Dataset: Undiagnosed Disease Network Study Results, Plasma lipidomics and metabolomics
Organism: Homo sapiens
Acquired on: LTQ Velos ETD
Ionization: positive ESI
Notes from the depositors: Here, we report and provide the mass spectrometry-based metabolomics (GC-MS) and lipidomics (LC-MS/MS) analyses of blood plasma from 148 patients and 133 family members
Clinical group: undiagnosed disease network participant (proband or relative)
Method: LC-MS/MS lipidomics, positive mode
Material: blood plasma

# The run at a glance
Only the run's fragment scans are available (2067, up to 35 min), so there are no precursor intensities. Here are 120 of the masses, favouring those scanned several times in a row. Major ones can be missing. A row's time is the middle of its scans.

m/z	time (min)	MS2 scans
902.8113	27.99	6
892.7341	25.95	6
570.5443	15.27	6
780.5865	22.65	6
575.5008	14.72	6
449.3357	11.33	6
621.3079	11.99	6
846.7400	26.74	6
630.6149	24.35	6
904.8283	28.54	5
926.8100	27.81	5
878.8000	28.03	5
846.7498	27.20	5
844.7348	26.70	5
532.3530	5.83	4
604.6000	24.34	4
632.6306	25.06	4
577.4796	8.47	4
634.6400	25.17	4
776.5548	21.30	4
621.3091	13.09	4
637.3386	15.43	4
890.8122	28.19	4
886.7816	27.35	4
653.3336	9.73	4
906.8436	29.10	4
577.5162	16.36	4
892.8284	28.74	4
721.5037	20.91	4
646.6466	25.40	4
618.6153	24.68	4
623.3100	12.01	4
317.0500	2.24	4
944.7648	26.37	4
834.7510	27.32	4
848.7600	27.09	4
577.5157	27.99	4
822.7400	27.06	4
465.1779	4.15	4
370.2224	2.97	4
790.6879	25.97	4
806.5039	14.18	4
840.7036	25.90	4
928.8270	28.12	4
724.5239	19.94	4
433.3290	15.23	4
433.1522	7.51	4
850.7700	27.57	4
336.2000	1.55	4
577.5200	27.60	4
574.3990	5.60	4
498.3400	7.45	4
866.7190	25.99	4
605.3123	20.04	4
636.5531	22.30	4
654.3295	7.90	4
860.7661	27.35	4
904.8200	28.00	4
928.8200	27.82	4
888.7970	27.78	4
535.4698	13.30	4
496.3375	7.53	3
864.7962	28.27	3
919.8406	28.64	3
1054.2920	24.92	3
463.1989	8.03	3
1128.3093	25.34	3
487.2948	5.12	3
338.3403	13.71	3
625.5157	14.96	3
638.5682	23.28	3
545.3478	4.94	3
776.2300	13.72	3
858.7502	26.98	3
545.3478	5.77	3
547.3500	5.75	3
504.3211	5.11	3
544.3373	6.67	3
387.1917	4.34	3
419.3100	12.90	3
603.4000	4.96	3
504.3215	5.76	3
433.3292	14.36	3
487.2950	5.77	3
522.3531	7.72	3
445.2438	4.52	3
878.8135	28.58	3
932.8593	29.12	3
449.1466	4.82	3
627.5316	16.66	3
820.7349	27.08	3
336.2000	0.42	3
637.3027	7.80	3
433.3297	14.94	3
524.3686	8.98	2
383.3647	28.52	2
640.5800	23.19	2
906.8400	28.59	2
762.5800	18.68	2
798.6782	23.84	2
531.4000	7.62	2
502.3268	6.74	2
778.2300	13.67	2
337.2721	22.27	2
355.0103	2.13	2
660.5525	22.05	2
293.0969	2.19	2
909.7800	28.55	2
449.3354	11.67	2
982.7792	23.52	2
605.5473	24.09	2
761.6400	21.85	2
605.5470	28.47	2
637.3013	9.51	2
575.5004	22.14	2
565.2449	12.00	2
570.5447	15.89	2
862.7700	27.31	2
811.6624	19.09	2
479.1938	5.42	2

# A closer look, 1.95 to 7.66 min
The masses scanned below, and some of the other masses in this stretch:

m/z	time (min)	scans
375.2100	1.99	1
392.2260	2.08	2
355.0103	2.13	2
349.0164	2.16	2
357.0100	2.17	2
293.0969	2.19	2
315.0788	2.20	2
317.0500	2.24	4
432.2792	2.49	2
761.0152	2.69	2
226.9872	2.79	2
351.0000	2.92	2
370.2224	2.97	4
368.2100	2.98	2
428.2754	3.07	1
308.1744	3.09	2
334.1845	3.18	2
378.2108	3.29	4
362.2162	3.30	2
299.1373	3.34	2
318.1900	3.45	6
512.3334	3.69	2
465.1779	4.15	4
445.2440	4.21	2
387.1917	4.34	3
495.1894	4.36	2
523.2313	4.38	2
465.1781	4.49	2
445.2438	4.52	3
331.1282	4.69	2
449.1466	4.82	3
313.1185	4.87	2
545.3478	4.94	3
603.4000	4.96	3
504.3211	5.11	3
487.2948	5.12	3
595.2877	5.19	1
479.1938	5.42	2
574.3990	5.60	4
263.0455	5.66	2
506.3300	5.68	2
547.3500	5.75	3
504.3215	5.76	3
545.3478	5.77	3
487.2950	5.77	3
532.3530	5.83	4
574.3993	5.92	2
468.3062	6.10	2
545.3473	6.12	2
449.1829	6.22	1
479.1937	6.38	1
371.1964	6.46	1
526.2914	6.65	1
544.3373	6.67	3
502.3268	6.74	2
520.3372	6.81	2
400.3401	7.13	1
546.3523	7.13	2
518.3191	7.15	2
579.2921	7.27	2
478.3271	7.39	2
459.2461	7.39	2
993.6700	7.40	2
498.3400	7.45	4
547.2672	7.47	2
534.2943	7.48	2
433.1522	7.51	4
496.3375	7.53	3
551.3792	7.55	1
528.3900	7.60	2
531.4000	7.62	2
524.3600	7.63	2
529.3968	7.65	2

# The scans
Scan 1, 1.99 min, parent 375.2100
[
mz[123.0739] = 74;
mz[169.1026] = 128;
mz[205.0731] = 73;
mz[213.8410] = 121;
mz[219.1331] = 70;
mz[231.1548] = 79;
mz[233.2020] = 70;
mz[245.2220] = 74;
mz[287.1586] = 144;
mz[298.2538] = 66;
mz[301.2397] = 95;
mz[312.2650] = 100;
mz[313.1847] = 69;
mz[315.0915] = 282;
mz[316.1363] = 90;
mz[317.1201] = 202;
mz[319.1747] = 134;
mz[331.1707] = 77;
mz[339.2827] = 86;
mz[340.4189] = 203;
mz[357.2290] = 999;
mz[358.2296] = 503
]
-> Unknown.

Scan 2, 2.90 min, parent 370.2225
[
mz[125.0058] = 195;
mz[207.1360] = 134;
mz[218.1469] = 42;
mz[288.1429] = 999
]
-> The ion is C20H28N5O2+. A better scan would help confirm this.

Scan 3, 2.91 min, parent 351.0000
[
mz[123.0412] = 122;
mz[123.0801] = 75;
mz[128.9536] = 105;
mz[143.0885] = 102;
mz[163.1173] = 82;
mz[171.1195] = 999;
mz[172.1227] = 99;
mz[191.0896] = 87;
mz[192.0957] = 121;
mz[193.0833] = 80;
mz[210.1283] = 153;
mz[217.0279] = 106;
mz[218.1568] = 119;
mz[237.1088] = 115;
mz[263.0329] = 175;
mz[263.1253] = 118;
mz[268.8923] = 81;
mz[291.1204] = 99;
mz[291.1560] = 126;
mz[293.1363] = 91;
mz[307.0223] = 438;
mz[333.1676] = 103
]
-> Probably not a sample metabolite as such: salt cluster ion, C8H12O8Na5+. A better scan would help confirm this.

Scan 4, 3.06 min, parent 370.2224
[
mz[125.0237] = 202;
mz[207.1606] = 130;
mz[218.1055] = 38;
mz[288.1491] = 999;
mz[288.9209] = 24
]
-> Cilostazol, O=C1CCc2cc(OCCCCc3nnnn3C3CCCCC3)ccc2N1; C20H27N5O2, [M+H]+. No standard was run. Likely class: Quinolines and derivatives. A better scan would help confirm this.
Peak assignments: 207.1606: C11H19N4+; 288.1491: C19H18N3+
Possible structures for C20H27N5O2 [M+H]+ (probability): Cilostazol, O=C1CCc2cc(OCCCCc3nnnn3C3CCCCC3)ccc2N1 (0.93); none of these (0.07)

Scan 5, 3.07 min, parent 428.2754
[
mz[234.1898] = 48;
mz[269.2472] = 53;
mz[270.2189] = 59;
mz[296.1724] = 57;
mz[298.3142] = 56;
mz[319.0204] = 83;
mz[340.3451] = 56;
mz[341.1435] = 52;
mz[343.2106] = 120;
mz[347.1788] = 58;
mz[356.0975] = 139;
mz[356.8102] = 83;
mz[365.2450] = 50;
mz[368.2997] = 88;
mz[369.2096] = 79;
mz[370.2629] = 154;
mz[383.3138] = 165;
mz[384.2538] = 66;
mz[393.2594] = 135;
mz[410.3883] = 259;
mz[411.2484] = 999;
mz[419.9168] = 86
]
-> Ranked ion formulas (unconfirmed): C19H43NO7P+ 0.14.

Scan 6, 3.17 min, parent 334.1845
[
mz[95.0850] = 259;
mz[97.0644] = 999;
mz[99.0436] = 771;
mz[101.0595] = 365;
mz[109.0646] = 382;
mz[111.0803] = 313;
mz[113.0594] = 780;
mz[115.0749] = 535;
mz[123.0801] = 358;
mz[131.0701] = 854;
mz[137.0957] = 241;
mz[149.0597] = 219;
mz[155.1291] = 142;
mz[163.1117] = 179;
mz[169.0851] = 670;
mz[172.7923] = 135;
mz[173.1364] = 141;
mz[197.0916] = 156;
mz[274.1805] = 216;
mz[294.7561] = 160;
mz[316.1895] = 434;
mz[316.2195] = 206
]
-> C15H28NO7+; most likely C15H24O7 as [M+NH4]+. No structure assigned. A better scan would help confirm this.
Peak assignments: 95.0850: C7H11+; 97.0644: C6H9O+; 99.0436: C5H7O2+; 101.0595: C5H9O2+; 109.0646: C7H9O+; 111.0803: C7H11O+; 113.0594: C6H9O2+; 115.0749: C6H11O2+; 123.0801: C8H11O+; 131.0701: C6H11O3+; 137.0957: C9H13O+; 149.0597: C9H9O2+; 163.1117: C11H15O+; 169.0851: C9H13O3+

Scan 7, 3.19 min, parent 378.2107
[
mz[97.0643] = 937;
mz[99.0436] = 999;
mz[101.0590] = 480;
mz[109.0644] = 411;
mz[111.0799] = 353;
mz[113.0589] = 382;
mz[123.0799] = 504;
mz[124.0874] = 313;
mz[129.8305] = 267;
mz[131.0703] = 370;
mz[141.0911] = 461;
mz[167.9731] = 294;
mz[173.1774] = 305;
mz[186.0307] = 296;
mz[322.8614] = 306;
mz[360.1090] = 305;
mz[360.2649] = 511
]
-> Tentative composition C17H32NO8+. A better scan would help confirm this.
Peak assignments: 97.0643: C6H9O+; 99.0436: C5H7O2+; 101.0590: C5H9O2+; 109.0644: C7H9O+; 111.0799: C7H11O+; 113.0589: C6H9O2+; 123.0799: C8H11O+; 131.0703: C6H11O3+; 141.0911: C8H13O2+; 186.0307: C11H6O3+•
Possible structures for C17H28O8 [M+NH4]+ (probability): CC(=O)OCC1OC(OCCCCC(=O)O)C(C)C(C)C1OC(C)=O (0.07); CC(=O)OCC1OC(OCCCCC(=O)O)C(OC(C)=O)C(C)C1C (0.05); none of these (0.88)

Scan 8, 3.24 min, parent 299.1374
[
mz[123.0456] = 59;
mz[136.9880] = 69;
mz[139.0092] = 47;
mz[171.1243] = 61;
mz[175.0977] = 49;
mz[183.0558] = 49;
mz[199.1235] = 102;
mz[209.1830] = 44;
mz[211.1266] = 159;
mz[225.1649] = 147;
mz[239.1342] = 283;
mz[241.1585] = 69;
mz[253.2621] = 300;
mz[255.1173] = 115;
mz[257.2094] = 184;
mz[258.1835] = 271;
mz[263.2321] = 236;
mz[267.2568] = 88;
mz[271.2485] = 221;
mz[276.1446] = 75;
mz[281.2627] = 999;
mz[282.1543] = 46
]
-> Tentative composition C17H19N2O3+. A better scan would help confirm this. Some main peaks are unassigned, so the spectrum may be mixed.

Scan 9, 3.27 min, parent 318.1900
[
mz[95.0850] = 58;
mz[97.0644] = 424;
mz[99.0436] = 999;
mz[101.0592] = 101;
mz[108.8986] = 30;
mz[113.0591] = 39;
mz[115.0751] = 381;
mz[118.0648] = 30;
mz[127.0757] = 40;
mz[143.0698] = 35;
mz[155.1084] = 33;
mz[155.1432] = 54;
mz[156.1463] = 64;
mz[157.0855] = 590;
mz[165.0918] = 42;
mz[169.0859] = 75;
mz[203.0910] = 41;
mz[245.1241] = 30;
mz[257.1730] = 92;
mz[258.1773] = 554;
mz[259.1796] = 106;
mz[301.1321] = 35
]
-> C15H28NO6+; most likely C15H24O6 as [M+NH4]+. No structure assigned.
Peak assignments: 95.0850: C7H11+; 97.0644: C6H9O+; 99.0436: C5H7O2+; 101.0592: C5H9O2+; 115.0751: C6H11O2+; 155.1432: C10H19O+; 157.0855: C8H13O3+; 169.0859: C9H13O3+; 203.0910: C9H15O5+

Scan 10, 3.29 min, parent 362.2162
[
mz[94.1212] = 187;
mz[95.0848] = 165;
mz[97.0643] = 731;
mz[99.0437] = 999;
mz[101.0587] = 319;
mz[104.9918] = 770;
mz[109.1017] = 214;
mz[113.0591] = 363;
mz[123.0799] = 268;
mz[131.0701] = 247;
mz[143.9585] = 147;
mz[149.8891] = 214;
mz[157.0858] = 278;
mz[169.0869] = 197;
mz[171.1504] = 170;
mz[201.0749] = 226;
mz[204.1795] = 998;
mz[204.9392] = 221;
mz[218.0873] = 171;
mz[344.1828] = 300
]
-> C17H32NO7+; most likely C17H28O7 as [M+NH4]+. No structure assigned. A better scan would help confirm this.
Peak assignments: 95.0848: C7H11+; 97.0643: C6H9O+; 99.0437: C5H7O2+; 101.0587: C5H9O2+; 109.1017: C8H13+; 113.0591: C6H9O2+; 123.0799: C8H11O+; 131.0701: C6H11O3+; 157.0858: C8H13O3+; 201.0749: C9H13O5+; 344.1828: C17H28O7+•

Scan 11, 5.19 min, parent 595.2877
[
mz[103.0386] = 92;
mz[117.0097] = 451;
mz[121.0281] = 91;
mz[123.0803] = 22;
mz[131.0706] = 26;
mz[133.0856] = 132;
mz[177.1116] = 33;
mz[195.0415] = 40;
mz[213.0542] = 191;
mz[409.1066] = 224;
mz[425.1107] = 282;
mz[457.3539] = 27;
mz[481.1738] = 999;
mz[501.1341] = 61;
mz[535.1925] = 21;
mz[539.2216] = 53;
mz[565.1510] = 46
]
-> By mass alone: 133.0856 C6H13O3+, 103.0386 C4H7O3+.

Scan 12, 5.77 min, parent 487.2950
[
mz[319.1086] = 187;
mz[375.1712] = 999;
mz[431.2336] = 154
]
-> Tentatively CC(C)(C)c1cc2c(c(C(C)(C)C)c1)OP(=O)(O)Oc1c(cc(C(C)(C)C)cc1C(C)(C)C)C2 (C29H43O4P, [M+H]+).
Peak assignments: 319.1086: C17H20O4P+; 375.1712: C21H28O4P+; 431.2336: C25H36O4P+ (loss of C4H8)
Possible structures for C29H43O4P [M+H]+ (probability): CC(C)(C)c1cc2c(c(C(C)(C)C)c1)OP(=O)(O)Oc1c(cc(C(C)(C)C)cc1C(C)(C)C)C2 (0.54); CC(C)(C)c1ccc2c(C(C)(C)C)c1Cc1c(C(C)(C)C)ccc(c1C(C)(C)C)OP(=O)(O)O2 (0.04); COP1(=O)Oc2c(cc(C(C)(C)C)cc2C(C)(C)C)-c2cc(C(C)(C)C)cc(C(C)(C)C)c2O1 (0.04); CC(C)(C)c1cc2c(c(C(C)(C)C)c1)Cc1c(cc(C(C)(C)C)cc1C(C)(C)C)OP(=O)(O)O2 (0.04); none of these (0.34)

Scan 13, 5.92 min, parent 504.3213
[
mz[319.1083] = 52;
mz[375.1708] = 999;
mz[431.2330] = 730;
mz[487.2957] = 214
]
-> Appears at about the same time as scan 12, and the two masses fit one molecule, C29H43O4P, as [M+H]+ there and [M+NH4]+ here. The ion is then C29H47NO4P+.
Peak assignments: 319.1083: C17H20O4P+; 375.1708: C21H28O4P+; 431.2330: C25H36O4P+ (loss of C4H11N); 487.2957: C29H44O4P+ (loss of NH3)
Possible structures for C29H43O4P [M+NH4]+ (probability): CC(C)(C)c1cc2c(c(C(C)(C)C)c1)OP(=O)(O)Oc1c(cc(C(C)(C)C)cc1C(C)(C)C)C2 (0.47); none of these (0.53)

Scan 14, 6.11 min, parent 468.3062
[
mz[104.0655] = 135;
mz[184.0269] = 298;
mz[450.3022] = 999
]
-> The ion is C22H47NO7P+. A better scan would help confirm this.

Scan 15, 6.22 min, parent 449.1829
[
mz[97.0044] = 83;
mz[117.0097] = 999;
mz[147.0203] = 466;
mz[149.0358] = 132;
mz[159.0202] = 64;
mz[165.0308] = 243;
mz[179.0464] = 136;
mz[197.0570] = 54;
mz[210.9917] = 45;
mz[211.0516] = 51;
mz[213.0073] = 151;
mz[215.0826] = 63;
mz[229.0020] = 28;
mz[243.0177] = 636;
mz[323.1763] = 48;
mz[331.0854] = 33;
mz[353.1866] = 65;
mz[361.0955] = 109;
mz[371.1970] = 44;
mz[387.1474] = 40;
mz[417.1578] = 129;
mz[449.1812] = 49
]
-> Tentative composition C20H35O7P2+.
Peak assignments: 97.0044: CH6O3P+; 147.0203: C5H8O3P+; 149.0358: C5H10O3P+; 159.0202: C6H8O3P+; 165.0308: C5H10O4P+; 179.0464: C6H12O4P+; 210.9917: C5H9O5P2+; 211.0516: C10H12O3P+; 213.0073: C5H11O5P2+; 215.0826: C10H16O3P+; 243.0177: C6H13O6P2+; 323.1763: C18H28O3P+; 353.1866: C19H30O4P+ (loss of CH5O3P); 361.0955: C15H23O6P2+ (loss of C5H12O); 387.1474: C18H29O5P2+ (loss of C2H6O2); 417.1578: C19H31O6P2+ (loss of CH4O); 449.1812: C20H35O7P2+ precursor

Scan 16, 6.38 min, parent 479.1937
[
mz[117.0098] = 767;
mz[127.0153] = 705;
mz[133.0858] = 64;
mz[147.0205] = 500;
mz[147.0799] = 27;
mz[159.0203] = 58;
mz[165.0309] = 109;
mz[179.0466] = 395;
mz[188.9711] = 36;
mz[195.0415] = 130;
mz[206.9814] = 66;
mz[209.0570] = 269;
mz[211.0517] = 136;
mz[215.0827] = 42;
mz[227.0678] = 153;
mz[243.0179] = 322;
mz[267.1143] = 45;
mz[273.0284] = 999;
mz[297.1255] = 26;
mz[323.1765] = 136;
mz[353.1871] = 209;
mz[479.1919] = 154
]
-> C21H37O8P2+; most likely C21H36O8P2 as [M+H]+. No structure assigned.
Peak assignments: 127.0153: C2H8O4P+; 133.0858: C6H13O3+; 147.0205: C5H8O3P+; 159.0203: C6H8O3P+; 165.0309: C5H10O4P+; 179.0466: C6H12O4P+; 195.0415: C6H12O5P+; 206.9814: C2H9O7P2+; 209.0570: C7H14O5P+; 211.0517: C10H12O3P+; 215.0827: C10H16O3P+; 243.0179: C6H13O6P2+; 267.1143: C14H20O3P+; 273.0284: C7H15O7P2+; 323.1765: C18H28O3P+; 353.1871: C19H30O4P+; 479.1919: C21H37O8P2+ precursor
Possible structures for C21H36O8P2 [M+H]+ (probability): COP(=O)(OC)OCC1(CO)COP(Oc2ccc(C(C)(C)C)cc2C(C)(C)C)OC1 (in silico) (0.13); none of these (0.87)

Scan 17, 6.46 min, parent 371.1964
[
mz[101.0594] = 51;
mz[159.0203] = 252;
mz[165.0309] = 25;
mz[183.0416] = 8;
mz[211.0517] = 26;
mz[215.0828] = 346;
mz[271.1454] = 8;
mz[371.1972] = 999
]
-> Reads as metal adduct ion.

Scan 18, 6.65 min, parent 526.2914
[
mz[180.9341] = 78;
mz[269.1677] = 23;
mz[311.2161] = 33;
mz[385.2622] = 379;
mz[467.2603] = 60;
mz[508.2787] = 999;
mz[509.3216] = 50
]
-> Tentative composition C30H36N7O2+. A better scan would help confirm this.

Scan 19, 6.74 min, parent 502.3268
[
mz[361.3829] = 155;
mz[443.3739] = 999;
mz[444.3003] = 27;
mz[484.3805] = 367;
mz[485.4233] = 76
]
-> Tentative composition C26H49NO6P+. A better scan would help confirm this.

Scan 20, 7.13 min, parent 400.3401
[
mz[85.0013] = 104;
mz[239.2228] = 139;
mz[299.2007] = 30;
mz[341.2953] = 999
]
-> Tentative composition C23H46NO4+.

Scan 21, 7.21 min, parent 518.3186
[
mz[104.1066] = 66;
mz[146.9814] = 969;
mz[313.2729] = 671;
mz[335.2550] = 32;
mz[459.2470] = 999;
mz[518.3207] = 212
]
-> Tentatively the lipid LPC 16:0 (C24H50NO7P, [M+Na]+).
Peak assignments: 104.1066: C5H14NO+; 146.9814: C2H5NaO4P+; 313.2729: C19H37O3+; 459.2470: C21H41NaO7P+ (loss of C3H9N); 518.3207: C24H50NNaO7P+ precursor

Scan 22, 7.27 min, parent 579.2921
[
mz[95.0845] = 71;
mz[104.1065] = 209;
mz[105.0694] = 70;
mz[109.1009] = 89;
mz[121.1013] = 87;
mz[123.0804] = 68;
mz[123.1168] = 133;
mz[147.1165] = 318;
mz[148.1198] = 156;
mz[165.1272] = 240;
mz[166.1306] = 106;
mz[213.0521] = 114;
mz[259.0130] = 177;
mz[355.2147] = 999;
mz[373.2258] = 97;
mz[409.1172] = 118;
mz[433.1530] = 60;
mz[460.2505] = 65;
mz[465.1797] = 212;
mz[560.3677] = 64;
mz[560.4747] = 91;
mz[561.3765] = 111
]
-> By mass alone: 165.1272 C11H17O+, 147.1165 C11H15+, 123.1168 C9H15+, 123.0804 C8H11O+, 121.1013 C9H13+, 109.1009 C8H13+, 105.0694 C8H9+, 104.1065 C5H14NO+. Commonly read as 104.1065 (choline), though other structures fit.

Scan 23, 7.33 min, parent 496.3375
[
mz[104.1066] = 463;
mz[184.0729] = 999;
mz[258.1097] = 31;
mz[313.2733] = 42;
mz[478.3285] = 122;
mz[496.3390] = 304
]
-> [M+H]+ of LPC 16:0, C24H50NO7P (rule-based lipid annotation).
Peak assignments: 104.1066: C5H14NO+; 184.0729: C5H15NO4P+; 313.2733: C19H37O3+; 478.3285: C24H49NO6P+ (loss of H2O); 496.3390: C24H51NO7P+ precursor

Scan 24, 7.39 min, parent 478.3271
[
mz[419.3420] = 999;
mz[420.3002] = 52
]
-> The ion is C24H49NO6P+. A better scan would help confirm this.

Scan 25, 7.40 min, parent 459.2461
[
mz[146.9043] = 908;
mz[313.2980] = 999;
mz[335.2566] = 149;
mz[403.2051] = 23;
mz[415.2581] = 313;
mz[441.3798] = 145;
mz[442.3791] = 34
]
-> Tentative composition C21H41NaO7P+. A better scan would help confirm this.

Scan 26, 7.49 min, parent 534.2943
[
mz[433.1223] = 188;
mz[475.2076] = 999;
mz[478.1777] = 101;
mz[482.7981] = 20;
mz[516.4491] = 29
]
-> Comes out with scan 23, and together they fit one molecule, C24H50NO7P, as [M+H]+ there and [M+K]+ here. That would make the ion C24H50KNO7P+.

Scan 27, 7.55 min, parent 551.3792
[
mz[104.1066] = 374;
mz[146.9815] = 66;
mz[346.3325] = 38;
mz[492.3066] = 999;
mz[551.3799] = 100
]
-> Precursor loses C3H9N to 492.3066. By mass alone: 104.1066 C5H14NO+. Commonly read as 104.1066 (choline), though other structures fit.

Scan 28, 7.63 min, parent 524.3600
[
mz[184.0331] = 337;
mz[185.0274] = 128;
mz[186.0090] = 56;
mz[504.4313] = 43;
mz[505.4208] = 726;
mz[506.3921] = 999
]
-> Tentative composition C26H53NO7P+. The selected precursor is its M+2 isotope peak.

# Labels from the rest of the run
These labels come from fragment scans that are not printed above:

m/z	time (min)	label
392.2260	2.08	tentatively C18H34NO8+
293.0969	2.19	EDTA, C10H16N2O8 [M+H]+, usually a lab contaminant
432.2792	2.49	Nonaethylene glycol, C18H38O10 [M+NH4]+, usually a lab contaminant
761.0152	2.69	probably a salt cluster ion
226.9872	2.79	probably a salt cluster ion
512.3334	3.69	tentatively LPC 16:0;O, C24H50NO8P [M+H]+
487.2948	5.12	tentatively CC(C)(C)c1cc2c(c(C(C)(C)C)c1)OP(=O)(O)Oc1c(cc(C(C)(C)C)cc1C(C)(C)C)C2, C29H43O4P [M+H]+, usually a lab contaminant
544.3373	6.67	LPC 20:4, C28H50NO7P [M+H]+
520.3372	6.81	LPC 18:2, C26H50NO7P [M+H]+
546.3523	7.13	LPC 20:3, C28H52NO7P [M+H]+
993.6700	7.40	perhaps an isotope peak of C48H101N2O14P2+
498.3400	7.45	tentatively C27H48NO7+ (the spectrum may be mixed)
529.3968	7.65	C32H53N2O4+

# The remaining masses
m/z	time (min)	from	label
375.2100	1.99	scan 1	unassigned
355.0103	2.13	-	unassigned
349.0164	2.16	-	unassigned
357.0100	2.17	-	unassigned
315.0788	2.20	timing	probably [M+Na]+ of the molecule that gives 293.0969 (EDTA), usually a lab contaminant
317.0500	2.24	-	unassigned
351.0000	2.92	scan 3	probably a salt cluster ion
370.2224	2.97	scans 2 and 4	likely Cilostazol, C20H27N5O2 [M+H]+
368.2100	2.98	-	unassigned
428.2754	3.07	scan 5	unassigned
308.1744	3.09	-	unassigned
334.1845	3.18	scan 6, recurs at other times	probably C15H24O7 [M+NH4]+ (perhaps background, or a peak's tail)
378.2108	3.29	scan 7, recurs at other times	tentatively C17H32NO8+ (perhaps background, or a peak's tail)
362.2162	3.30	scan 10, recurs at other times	probably C17H28O7 [M+NH4]+ (perhaps background, or a peak's tail)
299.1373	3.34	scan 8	tentatively C17H19N2O3+ (the spectrum may be mixed)
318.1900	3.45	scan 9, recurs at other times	probably C15H24O6 [M+NH4]+ (perhaps background, or a peak's tail)
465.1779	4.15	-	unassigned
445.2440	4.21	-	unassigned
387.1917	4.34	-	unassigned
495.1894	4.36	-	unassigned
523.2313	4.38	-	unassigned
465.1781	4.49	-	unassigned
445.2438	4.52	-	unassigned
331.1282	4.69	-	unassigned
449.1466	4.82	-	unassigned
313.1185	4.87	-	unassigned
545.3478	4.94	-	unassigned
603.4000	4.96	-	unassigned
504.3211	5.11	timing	probably [M+NH4]+ of the molecule that gives 487.2948 (C29H43O4P), usually a lab contaminant
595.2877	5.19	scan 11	unassigned
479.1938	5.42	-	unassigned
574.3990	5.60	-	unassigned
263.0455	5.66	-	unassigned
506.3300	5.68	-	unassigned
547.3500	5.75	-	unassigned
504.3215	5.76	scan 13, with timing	probably [M+NH4]+ of the molecule that gives 487.2950 (C29H43O4P), usually a lab contaminant
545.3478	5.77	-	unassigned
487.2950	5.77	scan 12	tentatively CC(C)(C)c1cc2c(c(C(C)(C)C)c1)OP(=O)(O)Oc1c(cc(C(C)(C)C)cc1C(C)(C)C)C2, C29H43O4P [M+H]+, usually a lab contaminant
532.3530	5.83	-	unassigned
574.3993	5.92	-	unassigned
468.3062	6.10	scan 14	probably C22H47NO7P+
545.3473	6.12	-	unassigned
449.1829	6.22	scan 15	tentatively C20H35O7P2+
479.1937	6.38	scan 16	probably C21H36O8P2 [M+H]+
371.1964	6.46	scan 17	probably a metal adduct ion
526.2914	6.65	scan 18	tentatively C30H36N7O2+
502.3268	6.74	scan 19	tentatively C26H49NO6P+
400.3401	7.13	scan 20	tentatively C23H46NO4+
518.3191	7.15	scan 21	tentatively LPC 16:0, C24H50NO7P [M+Na]+
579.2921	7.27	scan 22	unassigned
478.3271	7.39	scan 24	probably C24H49NO6P+
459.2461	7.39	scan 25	tentatively C21H41NaO7P+
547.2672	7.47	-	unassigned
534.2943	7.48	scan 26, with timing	probably [M+K]+ of the molecule that gives 496.3375 (LPC 16:0)
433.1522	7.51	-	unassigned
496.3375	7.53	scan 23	LPC 16:0, C24H50NO7P [M+H]+
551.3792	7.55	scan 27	unassigned
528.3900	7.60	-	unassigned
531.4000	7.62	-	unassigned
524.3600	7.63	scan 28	perhaps an isotope peak of C26H53NO7P+

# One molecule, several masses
- At 2.19 min, 2 masses probably come from one molecule, EDTA (C10H16N2O8), usually a lab contaminant: 293.0969 [M+H]+ and 315.0788 [M+Na]+.
- At 5.12 min, 2 masses probably come from one molecule, tentatively CC(C)(C)c1cc2c(c(C(C)(C)C)c1)OP(=O)(O)Oc1c(cc(C(C)(C)C)cc1C(C)(C)C)C2 (C29H43O4P), usually a lab contaminant: 487.2948 [M+H]+ and 504.3211 [M+NH4]+.
- At 5.77 min, 2 masses probably come from one molecule, tentatively CC(C)(C)c1cc2c(c(C(C)(C)C)c1)OP(=O)(O)Oc1c(cc(C(C)(C)C)cc1C(C)(C)C)C2 (C29H43O4P), usually a lab contaminant: 487.2950 [M+H]+ and 504.3215 [M+NH4]+.
- At 7.53 min, 2 masses probably come from one molecule, LPC 16:0 (C24H50NO7P): 496.3375 [M+H]+ and 534.2943 [M+K]+.